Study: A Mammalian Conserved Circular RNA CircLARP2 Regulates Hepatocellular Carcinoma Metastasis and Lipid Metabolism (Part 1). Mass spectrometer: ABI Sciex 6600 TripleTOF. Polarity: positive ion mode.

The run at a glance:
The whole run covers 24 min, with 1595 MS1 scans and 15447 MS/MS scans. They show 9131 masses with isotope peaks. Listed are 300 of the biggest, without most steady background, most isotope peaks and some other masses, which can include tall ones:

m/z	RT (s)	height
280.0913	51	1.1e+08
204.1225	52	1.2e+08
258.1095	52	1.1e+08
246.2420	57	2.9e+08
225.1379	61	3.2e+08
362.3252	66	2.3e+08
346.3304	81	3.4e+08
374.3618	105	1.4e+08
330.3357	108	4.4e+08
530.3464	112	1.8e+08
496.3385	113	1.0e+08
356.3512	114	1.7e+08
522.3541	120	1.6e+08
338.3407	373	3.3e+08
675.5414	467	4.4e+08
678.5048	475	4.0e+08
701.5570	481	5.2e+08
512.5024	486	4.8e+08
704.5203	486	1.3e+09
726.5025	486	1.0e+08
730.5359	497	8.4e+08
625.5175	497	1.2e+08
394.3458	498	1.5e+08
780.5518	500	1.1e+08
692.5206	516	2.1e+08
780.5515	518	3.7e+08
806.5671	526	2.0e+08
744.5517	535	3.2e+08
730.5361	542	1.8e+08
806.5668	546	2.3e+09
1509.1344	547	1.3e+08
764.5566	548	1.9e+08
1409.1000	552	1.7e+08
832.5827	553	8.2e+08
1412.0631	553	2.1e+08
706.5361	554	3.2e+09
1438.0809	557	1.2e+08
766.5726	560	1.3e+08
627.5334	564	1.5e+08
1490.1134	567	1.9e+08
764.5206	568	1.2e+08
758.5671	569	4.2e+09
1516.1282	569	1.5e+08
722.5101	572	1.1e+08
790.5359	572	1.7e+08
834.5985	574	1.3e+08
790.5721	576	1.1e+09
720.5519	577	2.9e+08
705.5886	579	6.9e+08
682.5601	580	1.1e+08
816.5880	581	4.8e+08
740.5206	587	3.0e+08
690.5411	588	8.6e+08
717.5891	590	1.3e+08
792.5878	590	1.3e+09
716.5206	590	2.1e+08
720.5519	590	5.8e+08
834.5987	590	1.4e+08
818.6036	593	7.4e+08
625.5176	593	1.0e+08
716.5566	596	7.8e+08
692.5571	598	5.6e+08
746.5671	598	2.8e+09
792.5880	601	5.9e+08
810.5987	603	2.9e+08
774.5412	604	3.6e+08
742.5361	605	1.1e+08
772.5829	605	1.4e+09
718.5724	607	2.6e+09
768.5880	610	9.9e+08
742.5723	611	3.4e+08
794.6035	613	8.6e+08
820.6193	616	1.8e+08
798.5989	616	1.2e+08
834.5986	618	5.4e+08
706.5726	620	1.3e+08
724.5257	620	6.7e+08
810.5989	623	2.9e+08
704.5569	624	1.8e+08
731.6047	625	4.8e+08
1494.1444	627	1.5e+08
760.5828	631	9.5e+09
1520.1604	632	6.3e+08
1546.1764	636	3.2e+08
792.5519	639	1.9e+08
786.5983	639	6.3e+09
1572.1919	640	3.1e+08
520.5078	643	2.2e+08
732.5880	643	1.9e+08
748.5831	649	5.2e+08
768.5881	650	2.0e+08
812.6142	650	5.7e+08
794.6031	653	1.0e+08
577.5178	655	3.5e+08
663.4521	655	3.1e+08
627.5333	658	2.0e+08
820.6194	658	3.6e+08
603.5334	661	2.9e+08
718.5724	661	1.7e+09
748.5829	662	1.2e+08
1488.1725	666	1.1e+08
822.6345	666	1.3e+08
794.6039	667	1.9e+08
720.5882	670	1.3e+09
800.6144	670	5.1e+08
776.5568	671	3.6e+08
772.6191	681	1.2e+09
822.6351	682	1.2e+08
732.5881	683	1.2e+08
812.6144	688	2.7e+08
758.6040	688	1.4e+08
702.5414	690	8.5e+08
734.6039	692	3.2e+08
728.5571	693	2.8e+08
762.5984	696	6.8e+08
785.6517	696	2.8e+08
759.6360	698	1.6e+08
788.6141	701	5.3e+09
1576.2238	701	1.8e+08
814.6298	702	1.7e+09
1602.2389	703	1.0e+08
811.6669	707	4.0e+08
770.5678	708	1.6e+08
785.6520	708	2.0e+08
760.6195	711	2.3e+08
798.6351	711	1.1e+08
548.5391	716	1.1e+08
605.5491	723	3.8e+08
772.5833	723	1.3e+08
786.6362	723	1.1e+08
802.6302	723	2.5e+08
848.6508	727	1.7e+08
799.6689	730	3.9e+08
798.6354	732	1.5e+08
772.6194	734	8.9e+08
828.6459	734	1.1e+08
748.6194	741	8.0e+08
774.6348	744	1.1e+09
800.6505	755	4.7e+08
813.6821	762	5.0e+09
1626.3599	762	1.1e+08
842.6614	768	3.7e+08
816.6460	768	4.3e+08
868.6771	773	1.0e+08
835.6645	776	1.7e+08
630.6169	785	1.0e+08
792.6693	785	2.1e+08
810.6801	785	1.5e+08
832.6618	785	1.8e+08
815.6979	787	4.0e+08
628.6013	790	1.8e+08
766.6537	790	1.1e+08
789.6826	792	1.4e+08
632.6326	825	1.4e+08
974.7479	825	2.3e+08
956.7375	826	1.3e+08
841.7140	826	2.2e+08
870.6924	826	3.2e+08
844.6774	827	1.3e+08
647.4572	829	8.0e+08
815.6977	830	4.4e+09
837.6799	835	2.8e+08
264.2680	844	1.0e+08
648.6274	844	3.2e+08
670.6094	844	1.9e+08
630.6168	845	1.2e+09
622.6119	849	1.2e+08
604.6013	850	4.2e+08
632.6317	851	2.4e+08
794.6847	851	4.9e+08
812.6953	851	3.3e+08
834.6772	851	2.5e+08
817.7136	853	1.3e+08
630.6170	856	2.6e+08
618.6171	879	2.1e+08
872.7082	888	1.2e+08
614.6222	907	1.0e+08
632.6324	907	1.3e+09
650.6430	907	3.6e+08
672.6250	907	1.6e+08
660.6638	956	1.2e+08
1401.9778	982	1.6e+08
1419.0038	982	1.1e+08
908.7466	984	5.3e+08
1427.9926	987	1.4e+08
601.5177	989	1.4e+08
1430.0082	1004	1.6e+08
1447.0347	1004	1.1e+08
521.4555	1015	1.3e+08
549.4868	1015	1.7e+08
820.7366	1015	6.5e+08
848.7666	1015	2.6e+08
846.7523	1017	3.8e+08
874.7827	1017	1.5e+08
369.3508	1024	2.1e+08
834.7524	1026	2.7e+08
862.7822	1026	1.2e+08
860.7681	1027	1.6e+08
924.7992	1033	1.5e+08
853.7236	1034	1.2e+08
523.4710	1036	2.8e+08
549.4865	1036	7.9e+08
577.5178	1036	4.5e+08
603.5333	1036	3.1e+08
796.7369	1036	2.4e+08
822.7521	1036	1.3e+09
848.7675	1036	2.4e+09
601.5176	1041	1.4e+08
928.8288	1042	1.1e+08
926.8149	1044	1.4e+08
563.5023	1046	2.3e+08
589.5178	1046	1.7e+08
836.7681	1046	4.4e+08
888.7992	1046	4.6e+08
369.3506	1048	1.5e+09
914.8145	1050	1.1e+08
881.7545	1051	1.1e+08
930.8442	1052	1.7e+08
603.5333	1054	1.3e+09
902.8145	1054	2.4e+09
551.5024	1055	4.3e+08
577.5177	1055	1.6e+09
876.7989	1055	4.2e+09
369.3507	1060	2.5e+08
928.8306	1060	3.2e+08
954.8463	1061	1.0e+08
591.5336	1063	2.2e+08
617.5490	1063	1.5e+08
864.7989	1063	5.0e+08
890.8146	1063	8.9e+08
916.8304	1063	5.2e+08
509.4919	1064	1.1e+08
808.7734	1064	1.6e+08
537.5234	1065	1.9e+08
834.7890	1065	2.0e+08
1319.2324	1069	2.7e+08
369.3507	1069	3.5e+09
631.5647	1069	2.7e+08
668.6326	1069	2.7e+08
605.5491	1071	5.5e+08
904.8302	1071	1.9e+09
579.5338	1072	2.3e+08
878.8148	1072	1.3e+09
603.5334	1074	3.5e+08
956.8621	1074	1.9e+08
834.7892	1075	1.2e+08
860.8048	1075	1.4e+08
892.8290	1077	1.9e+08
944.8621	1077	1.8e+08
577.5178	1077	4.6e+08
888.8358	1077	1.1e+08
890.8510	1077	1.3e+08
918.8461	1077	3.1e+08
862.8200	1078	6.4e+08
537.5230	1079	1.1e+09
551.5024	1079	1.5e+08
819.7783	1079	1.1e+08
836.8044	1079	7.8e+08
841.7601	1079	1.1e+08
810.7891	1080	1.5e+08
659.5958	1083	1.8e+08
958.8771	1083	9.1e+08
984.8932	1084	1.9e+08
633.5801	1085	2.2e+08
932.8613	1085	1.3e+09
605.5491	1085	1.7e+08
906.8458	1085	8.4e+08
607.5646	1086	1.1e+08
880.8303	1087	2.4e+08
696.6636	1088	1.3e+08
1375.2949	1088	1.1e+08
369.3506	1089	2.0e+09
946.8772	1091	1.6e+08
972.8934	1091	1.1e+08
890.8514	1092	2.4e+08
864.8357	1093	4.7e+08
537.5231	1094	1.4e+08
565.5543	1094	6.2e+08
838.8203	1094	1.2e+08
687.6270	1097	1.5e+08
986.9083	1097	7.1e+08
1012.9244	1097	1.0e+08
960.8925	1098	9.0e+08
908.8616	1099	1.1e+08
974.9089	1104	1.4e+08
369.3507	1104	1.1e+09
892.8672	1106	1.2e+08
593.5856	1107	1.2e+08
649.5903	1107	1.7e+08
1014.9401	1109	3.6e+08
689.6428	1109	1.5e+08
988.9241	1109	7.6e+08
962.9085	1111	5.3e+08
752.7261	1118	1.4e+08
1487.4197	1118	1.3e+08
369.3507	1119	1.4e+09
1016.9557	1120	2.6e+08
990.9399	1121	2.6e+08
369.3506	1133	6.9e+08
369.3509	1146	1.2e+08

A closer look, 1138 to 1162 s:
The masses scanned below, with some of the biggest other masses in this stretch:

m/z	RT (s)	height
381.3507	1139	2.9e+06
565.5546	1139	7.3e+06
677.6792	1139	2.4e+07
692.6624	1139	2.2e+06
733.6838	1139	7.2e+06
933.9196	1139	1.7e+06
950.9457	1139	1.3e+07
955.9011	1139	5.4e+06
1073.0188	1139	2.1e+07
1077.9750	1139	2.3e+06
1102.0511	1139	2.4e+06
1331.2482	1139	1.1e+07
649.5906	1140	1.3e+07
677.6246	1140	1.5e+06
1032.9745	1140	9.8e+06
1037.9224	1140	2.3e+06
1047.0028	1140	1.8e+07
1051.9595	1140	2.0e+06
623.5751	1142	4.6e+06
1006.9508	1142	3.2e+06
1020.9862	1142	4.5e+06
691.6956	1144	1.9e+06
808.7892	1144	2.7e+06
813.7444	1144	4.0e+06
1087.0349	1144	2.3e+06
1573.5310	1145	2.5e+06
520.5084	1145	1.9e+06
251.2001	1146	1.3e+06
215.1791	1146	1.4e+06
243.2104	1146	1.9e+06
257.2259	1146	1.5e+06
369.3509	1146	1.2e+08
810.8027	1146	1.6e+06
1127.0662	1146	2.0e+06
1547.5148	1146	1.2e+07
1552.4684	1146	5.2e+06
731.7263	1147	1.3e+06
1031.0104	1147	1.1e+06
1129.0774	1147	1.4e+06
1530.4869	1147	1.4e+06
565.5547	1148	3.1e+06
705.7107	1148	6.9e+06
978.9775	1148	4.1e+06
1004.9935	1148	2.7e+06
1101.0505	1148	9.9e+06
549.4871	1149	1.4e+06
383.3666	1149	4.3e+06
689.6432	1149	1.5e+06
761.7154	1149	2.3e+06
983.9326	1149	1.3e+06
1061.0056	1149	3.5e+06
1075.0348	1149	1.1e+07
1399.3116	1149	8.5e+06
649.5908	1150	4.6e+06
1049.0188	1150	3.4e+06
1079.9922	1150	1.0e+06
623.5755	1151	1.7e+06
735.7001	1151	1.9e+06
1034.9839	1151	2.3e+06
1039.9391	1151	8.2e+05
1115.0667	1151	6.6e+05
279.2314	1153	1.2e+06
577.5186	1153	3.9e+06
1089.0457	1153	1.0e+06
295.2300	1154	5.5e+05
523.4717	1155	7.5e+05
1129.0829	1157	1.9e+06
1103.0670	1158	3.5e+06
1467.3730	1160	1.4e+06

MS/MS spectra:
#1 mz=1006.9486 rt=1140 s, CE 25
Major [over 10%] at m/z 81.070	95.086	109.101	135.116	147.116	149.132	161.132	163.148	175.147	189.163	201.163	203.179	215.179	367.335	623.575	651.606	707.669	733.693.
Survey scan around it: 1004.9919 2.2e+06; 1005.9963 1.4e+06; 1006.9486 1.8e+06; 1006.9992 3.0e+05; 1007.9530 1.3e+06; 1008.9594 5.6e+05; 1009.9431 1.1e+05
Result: Tentative composition C67H124NO4+.
Assigned peaks: 81.070 C6H9+; 95.086 C7H11+; 109.101 C8H13+; 135.116 C10H15+; 147.116 C11H15+; 149.132 C11H17+; 161.132 C12H17+; 163.148 C12H19+; 175.147 C13H19+; 189.163 C14H21+; 201.163 C15H21+; 203.179 C15H23+; 215.179 C16H23+; 367.335 C27H43+; 623.575 C43H75O2+; 651.606 C45H79O2+; 707.669 C49H87O2+

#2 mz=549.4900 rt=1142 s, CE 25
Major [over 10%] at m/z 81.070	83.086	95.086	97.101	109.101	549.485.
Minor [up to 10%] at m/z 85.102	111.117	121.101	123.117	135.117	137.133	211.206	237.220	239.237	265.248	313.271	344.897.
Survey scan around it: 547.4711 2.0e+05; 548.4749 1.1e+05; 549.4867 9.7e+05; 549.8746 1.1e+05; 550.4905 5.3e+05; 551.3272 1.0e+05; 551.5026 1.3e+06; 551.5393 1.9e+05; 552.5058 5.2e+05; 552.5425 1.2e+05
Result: Fragments with one fitting formula: 137.133 C10H17+, 135.117 C10H15+, 123.117 C9H15+, 121.101 C9H13+, 111.117 C8H15+, 109.101 C8H13+, 97.101 C7H13+, 95.086 C7H11+, 85.102 C6H13+, 83.086 C6H11+, 81.070 C6H9+. No formula scored well. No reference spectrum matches.

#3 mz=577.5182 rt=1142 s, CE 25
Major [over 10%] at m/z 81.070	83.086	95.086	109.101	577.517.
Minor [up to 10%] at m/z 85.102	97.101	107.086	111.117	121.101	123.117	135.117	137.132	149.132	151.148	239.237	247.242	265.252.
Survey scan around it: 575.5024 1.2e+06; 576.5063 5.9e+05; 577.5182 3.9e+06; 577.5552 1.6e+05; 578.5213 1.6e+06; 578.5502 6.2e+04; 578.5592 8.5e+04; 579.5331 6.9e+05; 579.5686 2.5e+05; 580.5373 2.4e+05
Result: The ion is C37H69O4+.
Assigned peaks: 81.070 C6H9+; 83.086 C6H11+; 85.102 C6H13+; 95.086 C7H11+; 97.101 C7H13+; 107.086 C8H11+; 109.101 C8H13+; 111.117 C8H15+; 121.101 C9H13+; 123.117 C9H15+; 135.117 C10H15+; 137.132 C10H17+; 149.132 C11H17+; 151.148 C11H19+; 239.237 C16H31O+; 247.242 C18H31+; 265.252 C18H33O+; 577.517 precursor

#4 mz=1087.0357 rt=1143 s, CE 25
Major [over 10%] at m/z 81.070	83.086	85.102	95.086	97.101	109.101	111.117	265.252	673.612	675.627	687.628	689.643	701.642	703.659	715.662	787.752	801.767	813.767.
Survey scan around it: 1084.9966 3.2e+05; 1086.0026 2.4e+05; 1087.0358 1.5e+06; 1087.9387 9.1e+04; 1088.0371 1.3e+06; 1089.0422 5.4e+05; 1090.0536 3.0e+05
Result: Fragments with one fitting formula: 111.117 C8H15+, 109.101 C8H13+, 97.101 C7H13+, 95.086 C7H11+, 85.102 C6H13+, 83.086 C6H11+, 81.070 C6H9+. No formula scored well. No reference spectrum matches.

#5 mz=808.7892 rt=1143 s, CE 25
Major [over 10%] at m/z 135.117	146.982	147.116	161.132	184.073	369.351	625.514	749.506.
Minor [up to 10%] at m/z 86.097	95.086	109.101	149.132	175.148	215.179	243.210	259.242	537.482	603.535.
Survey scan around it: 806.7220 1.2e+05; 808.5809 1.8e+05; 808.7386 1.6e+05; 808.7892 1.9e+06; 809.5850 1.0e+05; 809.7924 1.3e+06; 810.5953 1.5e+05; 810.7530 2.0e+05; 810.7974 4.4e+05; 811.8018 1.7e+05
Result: Tentatively the lipid CE 28:1 (C55H98O2, [M+NH4]+).
Assigned peaks: 95.086 C7H11+; 109.101 C8H13+; 135.117 C10H15+; 147.116 C11H15+; 149.132 C11H17+; 161.132 C12H17+; 175.148 C13H19+; 215.179 C16H23+; 243.210 C18H27+; 259.242 C19H31+; 369.351 C27H45+

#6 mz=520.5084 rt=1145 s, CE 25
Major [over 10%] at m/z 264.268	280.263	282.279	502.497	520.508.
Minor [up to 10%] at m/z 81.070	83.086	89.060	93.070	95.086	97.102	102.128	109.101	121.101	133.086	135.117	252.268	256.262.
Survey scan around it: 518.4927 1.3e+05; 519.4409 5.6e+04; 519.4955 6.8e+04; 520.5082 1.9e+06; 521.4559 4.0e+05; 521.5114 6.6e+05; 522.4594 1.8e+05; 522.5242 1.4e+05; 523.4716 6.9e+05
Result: [M+H-H2O]+ of Cer 18:1;O2/16:0, C34H67NO3 (rule-based lipid annotation). Double-bond positions are not determined.
Assigned peaks: 81.070 C6H9+; 83.086 C6H11+; 95.086 C7H11+; 97.102 C7H13+; 102.128 C6H16N+; 109.101 C8H13+; 121.101 C9H13+; 135.117 C10H15+; 252.268 C17H34N+; 264.268 C18H34N+; 280.263 C18H34NO+; 282.279 C18H36NO+; 502.497 C34H64NO+ loss of H2O; 520.508 precursor

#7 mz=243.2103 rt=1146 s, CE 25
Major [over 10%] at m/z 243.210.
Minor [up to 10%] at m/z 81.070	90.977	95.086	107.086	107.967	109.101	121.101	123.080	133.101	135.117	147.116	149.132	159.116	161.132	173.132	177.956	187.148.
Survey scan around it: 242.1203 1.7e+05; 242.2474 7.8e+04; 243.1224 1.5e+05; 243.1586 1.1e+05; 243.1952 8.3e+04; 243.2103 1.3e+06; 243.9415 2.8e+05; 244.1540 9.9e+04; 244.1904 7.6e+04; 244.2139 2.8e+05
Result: The ion is C18H27+.
Assigned peaks: 81.070 C6H9+; 95.086 C7H11+; 107.086 C8H11+; 109.101 C8H13+; 121.101 C9H13+; 133.101 C10H13+; 135.117 C10H15+; 147.116 C11H15+ loss of C7H12; 149.132 C11H17+ loss of C7H10; 159.116 C12H15+ loss of C6H12; 161.132 C12H17+ loss of C6H10; 173.132 C13H17+ loss of C5H10; 187.148 C14H19+ loss of C4H8; 243.210 precursor

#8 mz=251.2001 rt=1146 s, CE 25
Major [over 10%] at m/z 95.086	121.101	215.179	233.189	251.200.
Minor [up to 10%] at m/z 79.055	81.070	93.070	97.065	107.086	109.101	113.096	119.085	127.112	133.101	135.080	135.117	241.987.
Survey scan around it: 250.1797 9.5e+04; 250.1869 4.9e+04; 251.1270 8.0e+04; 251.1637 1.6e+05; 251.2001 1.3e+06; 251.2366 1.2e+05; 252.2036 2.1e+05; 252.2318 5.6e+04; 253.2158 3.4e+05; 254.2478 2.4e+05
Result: The ion is C16H27O2+.
Assigned peaks: 79.055 C6H7+; 81.070 C6H9+; 93.070 C7H9+; 95.086 C7H11+; 97.065 C6H9O+; 107.086 C8H11+; 109.101 C8H13+; 113.096 C7H13O+; 119.085 C9H11+; 121.101 C9H13+; 127.112 C8H15O+; 133.101 C10H13+; 135.080 C9H11O+; 135.117 C10H15+; 215.179 C16H23+ loss of 2 H2O; 233.189 C16H25O+ loss of H2O; 251.200 precursor

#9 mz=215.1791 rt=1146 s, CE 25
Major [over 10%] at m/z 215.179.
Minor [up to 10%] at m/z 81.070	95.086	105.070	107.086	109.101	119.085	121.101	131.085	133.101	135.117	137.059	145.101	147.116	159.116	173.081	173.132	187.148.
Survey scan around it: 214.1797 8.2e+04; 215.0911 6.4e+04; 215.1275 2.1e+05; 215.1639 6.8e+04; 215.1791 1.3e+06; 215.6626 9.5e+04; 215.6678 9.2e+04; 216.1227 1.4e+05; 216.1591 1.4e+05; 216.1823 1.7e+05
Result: The ion is C16H23+.
Assigned peaks: 81.070 C6H9+; 95.086 C7H11+; 105.070 C8H9+; 107.086 C8H11+; 109.101 C8H13+; 119.085 C9H11+ loss of C7H12; 121.101 C9H13+ loss of C7H10; 131.085 C10H11+ loss of C6H12; 133.101 C10H13+ loss of C6H10; 135.117 C10H15+ loss of C6H8; 145.101 C11H13+ loss of C5H10; 147.116 C11H15+ loss of C5H8; 159.116 C12H15+ loss of C4H8; 173.132 C13H17+ loss of C3H6; 187.148 C14H19+ loss of C2H4; 215.179 precursor

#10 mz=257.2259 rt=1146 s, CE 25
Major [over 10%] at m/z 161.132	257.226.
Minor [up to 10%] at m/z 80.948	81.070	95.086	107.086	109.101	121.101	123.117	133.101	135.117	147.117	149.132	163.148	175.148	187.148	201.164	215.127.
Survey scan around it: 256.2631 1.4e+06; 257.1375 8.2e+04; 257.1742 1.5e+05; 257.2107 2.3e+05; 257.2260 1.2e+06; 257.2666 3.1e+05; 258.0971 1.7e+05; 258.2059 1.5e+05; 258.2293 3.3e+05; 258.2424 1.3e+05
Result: The ion is C19H29+. Class: Steroids and steroid derivatives.
Assigned peaks: 81.070 C6H9+; 95.086 C7H11+; 107.086 C8H11+; 109.101 C8H13+; 121.101 C9H13+; 123.117 C9H15+; 133.101 C10H13+; 135.117 C10H15+; 147.117 C11H15+; 149.132 C11H17+; 161.132 C12H17+ loss of C7H12; 163.148 C12H19+ loss of C7H10; 175.148 C13H19+ loss of C6H10; 187.148 C14H19+ loss of C5H10; 201.164 C15H21+ loss of C4H8; 257.226 precursor

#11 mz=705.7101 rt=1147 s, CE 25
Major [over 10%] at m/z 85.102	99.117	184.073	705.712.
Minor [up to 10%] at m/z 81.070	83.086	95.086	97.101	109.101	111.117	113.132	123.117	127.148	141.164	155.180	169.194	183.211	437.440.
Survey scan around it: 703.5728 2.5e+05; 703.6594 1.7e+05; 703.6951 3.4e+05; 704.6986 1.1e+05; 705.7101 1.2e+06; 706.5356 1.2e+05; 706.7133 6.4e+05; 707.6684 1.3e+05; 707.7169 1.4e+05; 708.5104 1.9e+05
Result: Formula candidates: C47H93O3+, score 0.89. The first would be C47H92O3 as [M+H]+. If C47H93O3+: fragments: 141.164 C10H21+, 127.148 C9H19+, 113.132 C8H17+, 111.117 C8H15+, 109.101 C8H13+, 99.117 C7H15+, 97.101 C7H13+, 95.086 C7H11+, 85.102 C6H13+, 83.086 C6H11+, 81.070 C6H9+. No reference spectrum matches.

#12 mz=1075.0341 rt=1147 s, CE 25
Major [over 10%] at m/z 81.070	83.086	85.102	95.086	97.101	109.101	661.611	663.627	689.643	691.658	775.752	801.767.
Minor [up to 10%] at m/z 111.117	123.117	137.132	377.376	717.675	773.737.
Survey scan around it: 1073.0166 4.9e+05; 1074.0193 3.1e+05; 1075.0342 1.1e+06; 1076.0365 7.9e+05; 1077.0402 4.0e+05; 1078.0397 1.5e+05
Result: Ion C69H136NO6+, likely [M+NH4]+ of C69H132O6; structure open.
Assigned peaks: 81.070 C6H9+; 83.086 C6H11+; 85.102 C6H13+; 95.086 C7H11+; 97.101 C7H13+; 109.101 C8H13+; 111.117 C8H15+; 123.117 C9H15+; 137.132 C10H17+; 661.611 C43H81O4+; 689.643 C45H85O4+; 691.658 C45H87O4+; 717.675 C47H89O4+; 773.737 C51H97O4+

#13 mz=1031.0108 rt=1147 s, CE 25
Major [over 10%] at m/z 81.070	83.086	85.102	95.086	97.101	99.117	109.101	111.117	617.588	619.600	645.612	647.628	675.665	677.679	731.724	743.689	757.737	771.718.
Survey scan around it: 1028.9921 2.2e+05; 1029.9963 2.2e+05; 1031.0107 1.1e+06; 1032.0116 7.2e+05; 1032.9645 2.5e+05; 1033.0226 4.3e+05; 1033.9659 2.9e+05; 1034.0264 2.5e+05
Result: Tentative composition C67H132NO5+.
Assigned peaks: 81.070 C6H9+; 83.086 C6H11+; 85.102 C6H13+; 95.086 C7H11+; 97.101 C7H13+; 99.117 C7H15+; 109.101 C8H13+; 111.117 C8H15+; 617.588 C41H77O3+; 675.665 C45H87O3+; 677.679 C45H89O3+

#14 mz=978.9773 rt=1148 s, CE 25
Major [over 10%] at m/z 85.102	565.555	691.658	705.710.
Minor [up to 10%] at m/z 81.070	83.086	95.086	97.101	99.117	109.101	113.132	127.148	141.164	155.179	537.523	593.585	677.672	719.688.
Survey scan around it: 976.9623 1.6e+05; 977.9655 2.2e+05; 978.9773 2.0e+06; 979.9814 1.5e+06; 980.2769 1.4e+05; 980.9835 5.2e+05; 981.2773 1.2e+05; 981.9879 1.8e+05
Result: Tentative composition C63H128NO5+.
Assigned peaks: 83.086 C6H11+; 85.102 C6H13+; 95.086 C7H11+; 97.101 C7H13+; 99.117 C7H15+; 113.132 C8H17+; 127.148 C9H19+; 565.555 C37H73O3+; 705.710 C47H93O3+

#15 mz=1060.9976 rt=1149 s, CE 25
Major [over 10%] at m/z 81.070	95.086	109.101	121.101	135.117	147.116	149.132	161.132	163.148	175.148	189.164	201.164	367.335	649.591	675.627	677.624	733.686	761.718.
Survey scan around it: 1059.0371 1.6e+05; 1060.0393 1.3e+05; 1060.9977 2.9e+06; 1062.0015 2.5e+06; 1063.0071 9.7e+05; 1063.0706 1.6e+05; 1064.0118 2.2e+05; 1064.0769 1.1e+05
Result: Fragments with one fitting formula: 163.148 C12H19+, 161.132 C12H17+, 149.132 C11H17+, 135.117 C10H15+, 121.101 C9H13+, 109.101 C8H13+, 95.086 C7H11+, 81.070 C6H9+. No formula scored well. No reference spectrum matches.

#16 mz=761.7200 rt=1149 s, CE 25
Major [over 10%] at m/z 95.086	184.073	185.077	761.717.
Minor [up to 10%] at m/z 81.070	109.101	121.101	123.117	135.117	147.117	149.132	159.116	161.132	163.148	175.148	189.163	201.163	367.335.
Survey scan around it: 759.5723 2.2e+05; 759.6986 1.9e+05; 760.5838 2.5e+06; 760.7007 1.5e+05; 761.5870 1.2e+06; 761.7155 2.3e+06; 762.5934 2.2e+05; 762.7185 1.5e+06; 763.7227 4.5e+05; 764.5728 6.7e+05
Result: Fragments with one fitting formula: 161.132 C12H17+, 149.132 C11H17+, 147.117 C11H15+, 135.117 C10H15+, 121.101 C9H13+, 109.101 C8H13+, 95.086 C7H11+, 81.070 C6H9+. No formula scored well. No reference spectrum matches.

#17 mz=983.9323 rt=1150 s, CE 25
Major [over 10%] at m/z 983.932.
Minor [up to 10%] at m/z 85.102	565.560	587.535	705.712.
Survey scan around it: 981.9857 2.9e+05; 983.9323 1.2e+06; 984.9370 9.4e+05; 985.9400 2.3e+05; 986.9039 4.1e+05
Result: Tentative composition C63H124NaO5+.
Assigned peaks: 85.102 C6H13+; 705.712 C47H93O3+; 983.932 precursor

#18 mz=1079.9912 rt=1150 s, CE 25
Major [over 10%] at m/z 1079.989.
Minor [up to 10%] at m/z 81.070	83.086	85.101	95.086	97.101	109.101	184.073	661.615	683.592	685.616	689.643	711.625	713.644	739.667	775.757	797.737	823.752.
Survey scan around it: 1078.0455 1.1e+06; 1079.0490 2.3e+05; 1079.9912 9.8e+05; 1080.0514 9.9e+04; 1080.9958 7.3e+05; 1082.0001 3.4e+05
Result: Appears at about the same time as scan 12, and together they fit one molecule, C69H132O6, as [M+NH4]+ there and [M+Na]+ here. Going by this scan only: Fragments with one fitting formula: 109.101 C8H13+, 97.101 C7H13+, 95.086 C7H11+, 85.101 C6H13+, 83.086 C6H11+, 81.070 C6H9+. No formula scored well. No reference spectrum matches.

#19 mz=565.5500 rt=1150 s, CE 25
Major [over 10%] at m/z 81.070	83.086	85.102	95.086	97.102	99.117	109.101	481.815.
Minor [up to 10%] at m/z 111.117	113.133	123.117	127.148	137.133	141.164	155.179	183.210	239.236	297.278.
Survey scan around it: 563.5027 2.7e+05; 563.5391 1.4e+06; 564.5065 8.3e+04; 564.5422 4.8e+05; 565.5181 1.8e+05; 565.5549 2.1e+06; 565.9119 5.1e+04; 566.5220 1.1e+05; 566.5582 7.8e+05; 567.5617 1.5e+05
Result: Fragments with one fitting formula: 127.148 C9H19+, 123.117 C9H15+, 113.133 C8H17+, 111.117 C8H15+, 109.101 C8H13+, 99.117 C7H15+, 97.102 C7H13+, 95.086 C7H11+, 85.102 C6H13+, 83.086 C6H11+, 81.070 C6H9+. No formula scored well. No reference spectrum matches.

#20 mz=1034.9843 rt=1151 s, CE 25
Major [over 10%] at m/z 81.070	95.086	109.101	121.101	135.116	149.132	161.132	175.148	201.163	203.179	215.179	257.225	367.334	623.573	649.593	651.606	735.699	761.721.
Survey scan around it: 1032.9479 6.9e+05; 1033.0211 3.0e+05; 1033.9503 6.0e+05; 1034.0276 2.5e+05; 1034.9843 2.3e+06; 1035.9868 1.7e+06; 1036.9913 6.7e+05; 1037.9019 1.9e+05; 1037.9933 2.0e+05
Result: Fragments with one fitting formula: 161.132 C12H17+, 149.132 C11H17+, 121.101 C9H13+, 109.101 C8H13+, 95.086 C7H11+, 81.070 C6H9+. No formula scored well. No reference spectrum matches.

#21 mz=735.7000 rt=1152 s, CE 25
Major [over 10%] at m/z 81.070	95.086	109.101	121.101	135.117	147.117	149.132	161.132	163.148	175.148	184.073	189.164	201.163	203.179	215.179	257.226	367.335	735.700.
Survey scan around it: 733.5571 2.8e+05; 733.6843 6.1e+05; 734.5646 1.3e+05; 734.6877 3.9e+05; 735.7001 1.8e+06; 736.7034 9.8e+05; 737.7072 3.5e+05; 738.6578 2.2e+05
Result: The ion is best explained as C51H91O2+.
Assigned peaks: 81.070 C6H9+; 95.086 C7H11+; 109.101 C8H13+; 121.101 C9H13+; 135.117 C10H15+; 147.117 C11H15+; 149.132 C11H17+; 161.132 C12H17+; 163.148 C12H19+; 175.148 C13H19+; 189.164 C14H21+; 201.163 C15H21+; 203.179 C15H23+; 215.179 C16H23+; 257.226 C19H29+; 367.335 C27H43+; 735.700 precursor

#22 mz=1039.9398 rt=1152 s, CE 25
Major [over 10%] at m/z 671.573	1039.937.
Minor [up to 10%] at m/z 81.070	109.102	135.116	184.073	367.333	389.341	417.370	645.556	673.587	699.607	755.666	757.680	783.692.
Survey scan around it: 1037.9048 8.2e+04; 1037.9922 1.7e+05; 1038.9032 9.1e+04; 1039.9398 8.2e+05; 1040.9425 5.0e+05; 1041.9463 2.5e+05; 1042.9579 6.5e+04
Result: Fragments with one fitting formula: 109.102 C8H13+, 81.070 C6H9+. No formula scored well. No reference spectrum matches.

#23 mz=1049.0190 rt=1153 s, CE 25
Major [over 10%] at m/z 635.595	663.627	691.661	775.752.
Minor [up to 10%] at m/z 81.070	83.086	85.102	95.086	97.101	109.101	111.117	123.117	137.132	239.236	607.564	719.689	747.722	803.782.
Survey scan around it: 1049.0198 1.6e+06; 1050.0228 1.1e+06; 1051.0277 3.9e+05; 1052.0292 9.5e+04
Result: Tentative composition C67H134NO6+.
Assigned peaks: 81.070 C6H9+; 83.086 C6H11+; 85.102 C6H13+; 95.086 C7H11+; 97.101 C7H13+; 109.101 C8H13+; 111.117 C8H15+; 123.117 C9H15+; 663.627 C43H83O4+; 691.661 C45H87O4+; 747.722 C49H95O4+; 775.752 C51H99O4+

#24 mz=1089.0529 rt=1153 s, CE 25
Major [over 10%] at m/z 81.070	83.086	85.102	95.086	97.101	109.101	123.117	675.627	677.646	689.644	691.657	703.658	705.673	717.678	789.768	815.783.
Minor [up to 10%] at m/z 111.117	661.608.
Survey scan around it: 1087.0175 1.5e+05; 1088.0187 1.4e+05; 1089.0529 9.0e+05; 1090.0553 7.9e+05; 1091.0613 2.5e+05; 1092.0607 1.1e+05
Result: Fragments with one fitting formula: 123.117 C9H15+, 111.117 C8H15+, 109.101 C8H13+, 97.101 C7H13+, 95.086 C7H11+, 85.102 C6H13+, 83.086 C6H11+, 81.070 C6H9+. No formula scored well. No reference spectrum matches.

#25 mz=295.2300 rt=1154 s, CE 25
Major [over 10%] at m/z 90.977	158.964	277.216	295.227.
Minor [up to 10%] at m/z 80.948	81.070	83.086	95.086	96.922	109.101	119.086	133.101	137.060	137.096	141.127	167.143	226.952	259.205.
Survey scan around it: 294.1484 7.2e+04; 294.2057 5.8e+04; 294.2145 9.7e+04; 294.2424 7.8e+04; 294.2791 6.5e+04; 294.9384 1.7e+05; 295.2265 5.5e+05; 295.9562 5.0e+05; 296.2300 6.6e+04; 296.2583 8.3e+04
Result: Fragments with one fitting formula: 95.086 C7H11+, 81.070 C6H9+. No formula scored well. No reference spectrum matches.

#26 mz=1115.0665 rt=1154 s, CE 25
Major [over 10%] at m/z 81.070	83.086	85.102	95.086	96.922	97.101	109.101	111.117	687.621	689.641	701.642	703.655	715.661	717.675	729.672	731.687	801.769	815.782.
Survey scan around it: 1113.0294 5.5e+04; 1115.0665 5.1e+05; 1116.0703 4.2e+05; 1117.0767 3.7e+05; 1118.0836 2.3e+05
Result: Fragments with one fitting formula: 111.117 C8H15+, 109.101 C8H13+, 97.101 C7H13+, 95.086 C7H11+, 85.102 C6H13+, 83.086 C6H11+, 81.070 C6H9+. No formula scored well. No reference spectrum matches.

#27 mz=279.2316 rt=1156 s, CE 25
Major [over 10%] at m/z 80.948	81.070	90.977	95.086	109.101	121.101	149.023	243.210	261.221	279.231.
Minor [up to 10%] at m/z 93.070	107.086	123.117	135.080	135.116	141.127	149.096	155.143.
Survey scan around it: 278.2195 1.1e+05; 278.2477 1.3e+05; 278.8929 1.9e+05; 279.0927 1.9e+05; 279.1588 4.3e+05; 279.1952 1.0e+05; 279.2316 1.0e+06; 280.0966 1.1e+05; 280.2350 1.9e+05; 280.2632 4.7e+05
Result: The ion is C18H31O2+.

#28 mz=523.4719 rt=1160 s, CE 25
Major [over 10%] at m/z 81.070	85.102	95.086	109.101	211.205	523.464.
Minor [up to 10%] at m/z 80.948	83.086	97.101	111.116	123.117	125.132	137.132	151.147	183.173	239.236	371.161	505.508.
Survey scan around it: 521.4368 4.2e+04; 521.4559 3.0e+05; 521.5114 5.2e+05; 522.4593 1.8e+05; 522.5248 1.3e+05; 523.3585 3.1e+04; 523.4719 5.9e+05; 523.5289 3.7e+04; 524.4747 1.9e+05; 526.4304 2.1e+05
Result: Formula candidates: C33H63O4+, score 0.81; C34H59N4+, score 0.09. The first would be C33H62O4 as [M+H]+. If C33H63O4+: assigned ions: 211.205 C14H27O+, 151.147 C11H19+, 125.132 C9H17+, 123.117 C9H15+, 111.116 C8H15+, 109.101 C8H13+, 97.101 C7H13+, 95.086 C7H11+, 85.102 C6H13+, 83.086 C6H11+, 81.070 C6H9+. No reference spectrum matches.

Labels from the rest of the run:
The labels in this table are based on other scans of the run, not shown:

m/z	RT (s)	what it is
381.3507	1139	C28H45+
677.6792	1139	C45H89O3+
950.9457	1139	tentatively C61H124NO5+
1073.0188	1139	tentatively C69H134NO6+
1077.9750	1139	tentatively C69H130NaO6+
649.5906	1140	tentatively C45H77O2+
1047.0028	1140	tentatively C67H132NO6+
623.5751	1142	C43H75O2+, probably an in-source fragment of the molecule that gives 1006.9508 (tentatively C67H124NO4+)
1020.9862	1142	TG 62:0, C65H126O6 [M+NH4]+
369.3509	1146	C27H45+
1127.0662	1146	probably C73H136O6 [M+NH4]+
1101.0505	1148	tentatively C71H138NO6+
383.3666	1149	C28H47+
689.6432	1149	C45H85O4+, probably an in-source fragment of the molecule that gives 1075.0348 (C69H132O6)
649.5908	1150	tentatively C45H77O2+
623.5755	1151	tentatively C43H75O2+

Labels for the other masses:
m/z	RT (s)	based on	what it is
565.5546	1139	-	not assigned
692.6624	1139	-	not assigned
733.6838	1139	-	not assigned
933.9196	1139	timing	probably [M+H]+ of the molecule that gives 950.9457 (tentatively C61H120O5)
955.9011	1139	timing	probably [M+Na]+ of the molecule that gives 950.9457 (tentatively C61H120O5)
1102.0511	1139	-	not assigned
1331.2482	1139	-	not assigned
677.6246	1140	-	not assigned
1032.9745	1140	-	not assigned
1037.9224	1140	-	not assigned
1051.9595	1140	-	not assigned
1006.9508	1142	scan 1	tentatively C67H124NO4+
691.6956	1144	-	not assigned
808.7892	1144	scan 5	tentatively CE 28:1, C55H98O2 [M+NH4]+
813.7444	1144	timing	probably [M+Na]+ of the molecule that gives 808.7892 (tentatively CE 28:1)
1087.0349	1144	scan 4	not assigned
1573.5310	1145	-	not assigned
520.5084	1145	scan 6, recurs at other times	Cer 18:1;O2/16:0, C34H67NO3 [M+H-H2O]+ (perhaps background, or a peak's tail)
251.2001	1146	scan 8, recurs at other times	C16H27O2+ (perhaps background, or a peak's tail)
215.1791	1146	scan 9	C16H23+
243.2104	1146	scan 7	C18H27+
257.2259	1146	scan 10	C19H29+
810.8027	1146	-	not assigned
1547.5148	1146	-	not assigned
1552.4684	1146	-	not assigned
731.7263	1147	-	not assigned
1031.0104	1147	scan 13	tentatively C67H132NO5+
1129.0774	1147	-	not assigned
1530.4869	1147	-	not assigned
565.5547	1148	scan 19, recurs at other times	not assigned (perhaps background, or a peak's tail)
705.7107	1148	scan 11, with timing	probably an in-source fragment of the molecule that gives 978.9775 (tentatively C63H128NO5+)
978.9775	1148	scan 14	tentatively C63H128NO5+
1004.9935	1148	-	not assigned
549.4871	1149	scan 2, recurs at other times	not assigned (perhaps background, or a peak's tail)
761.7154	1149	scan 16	not assigned
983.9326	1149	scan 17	tentatively C63H124NaO5+
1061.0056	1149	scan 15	not assigned
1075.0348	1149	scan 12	probably C69H132O6 [M+NH4]+
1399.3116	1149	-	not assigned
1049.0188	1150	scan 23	tentatively C67H134NO6+
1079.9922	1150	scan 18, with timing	probably [M+Na]+ of the molecule that gives 1075.0348 (C69H132O6)
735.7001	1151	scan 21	C51H91O2+
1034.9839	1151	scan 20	not assigned
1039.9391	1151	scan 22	not assigned
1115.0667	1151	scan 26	not assigned
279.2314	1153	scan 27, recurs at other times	probably C18H31O2+ (perhaps background, or a peak's tail)
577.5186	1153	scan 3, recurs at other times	C37H69O4+ (perhaps background, or a peak's tail)
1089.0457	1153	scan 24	not assigned
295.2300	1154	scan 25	not assigned
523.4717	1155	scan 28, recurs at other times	not assigned (perhaps background, or a peak's tail)
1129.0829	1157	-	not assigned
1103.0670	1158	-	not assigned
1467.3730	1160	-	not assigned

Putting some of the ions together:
- At 1139 s, 3 masses probably come from one molecule, C61H120O5: 950.9457 [M+NH4]+, 933.9196 [M+H]+ and 955.9011 [M+Na]+.
- At 1144 s, 2 masses probably come from one molecule, tentatively CE 28:1 (C55H98O2): 808.7892 [M+NH4]+ and 813.7444 [M+Na]+.
- At 1149 s, 3 masses probably come from one molecule, C69H132O6: 1075.0348 [M+NH4]+, 1079.9922 [M+Na]+ and 689.6432 fragment.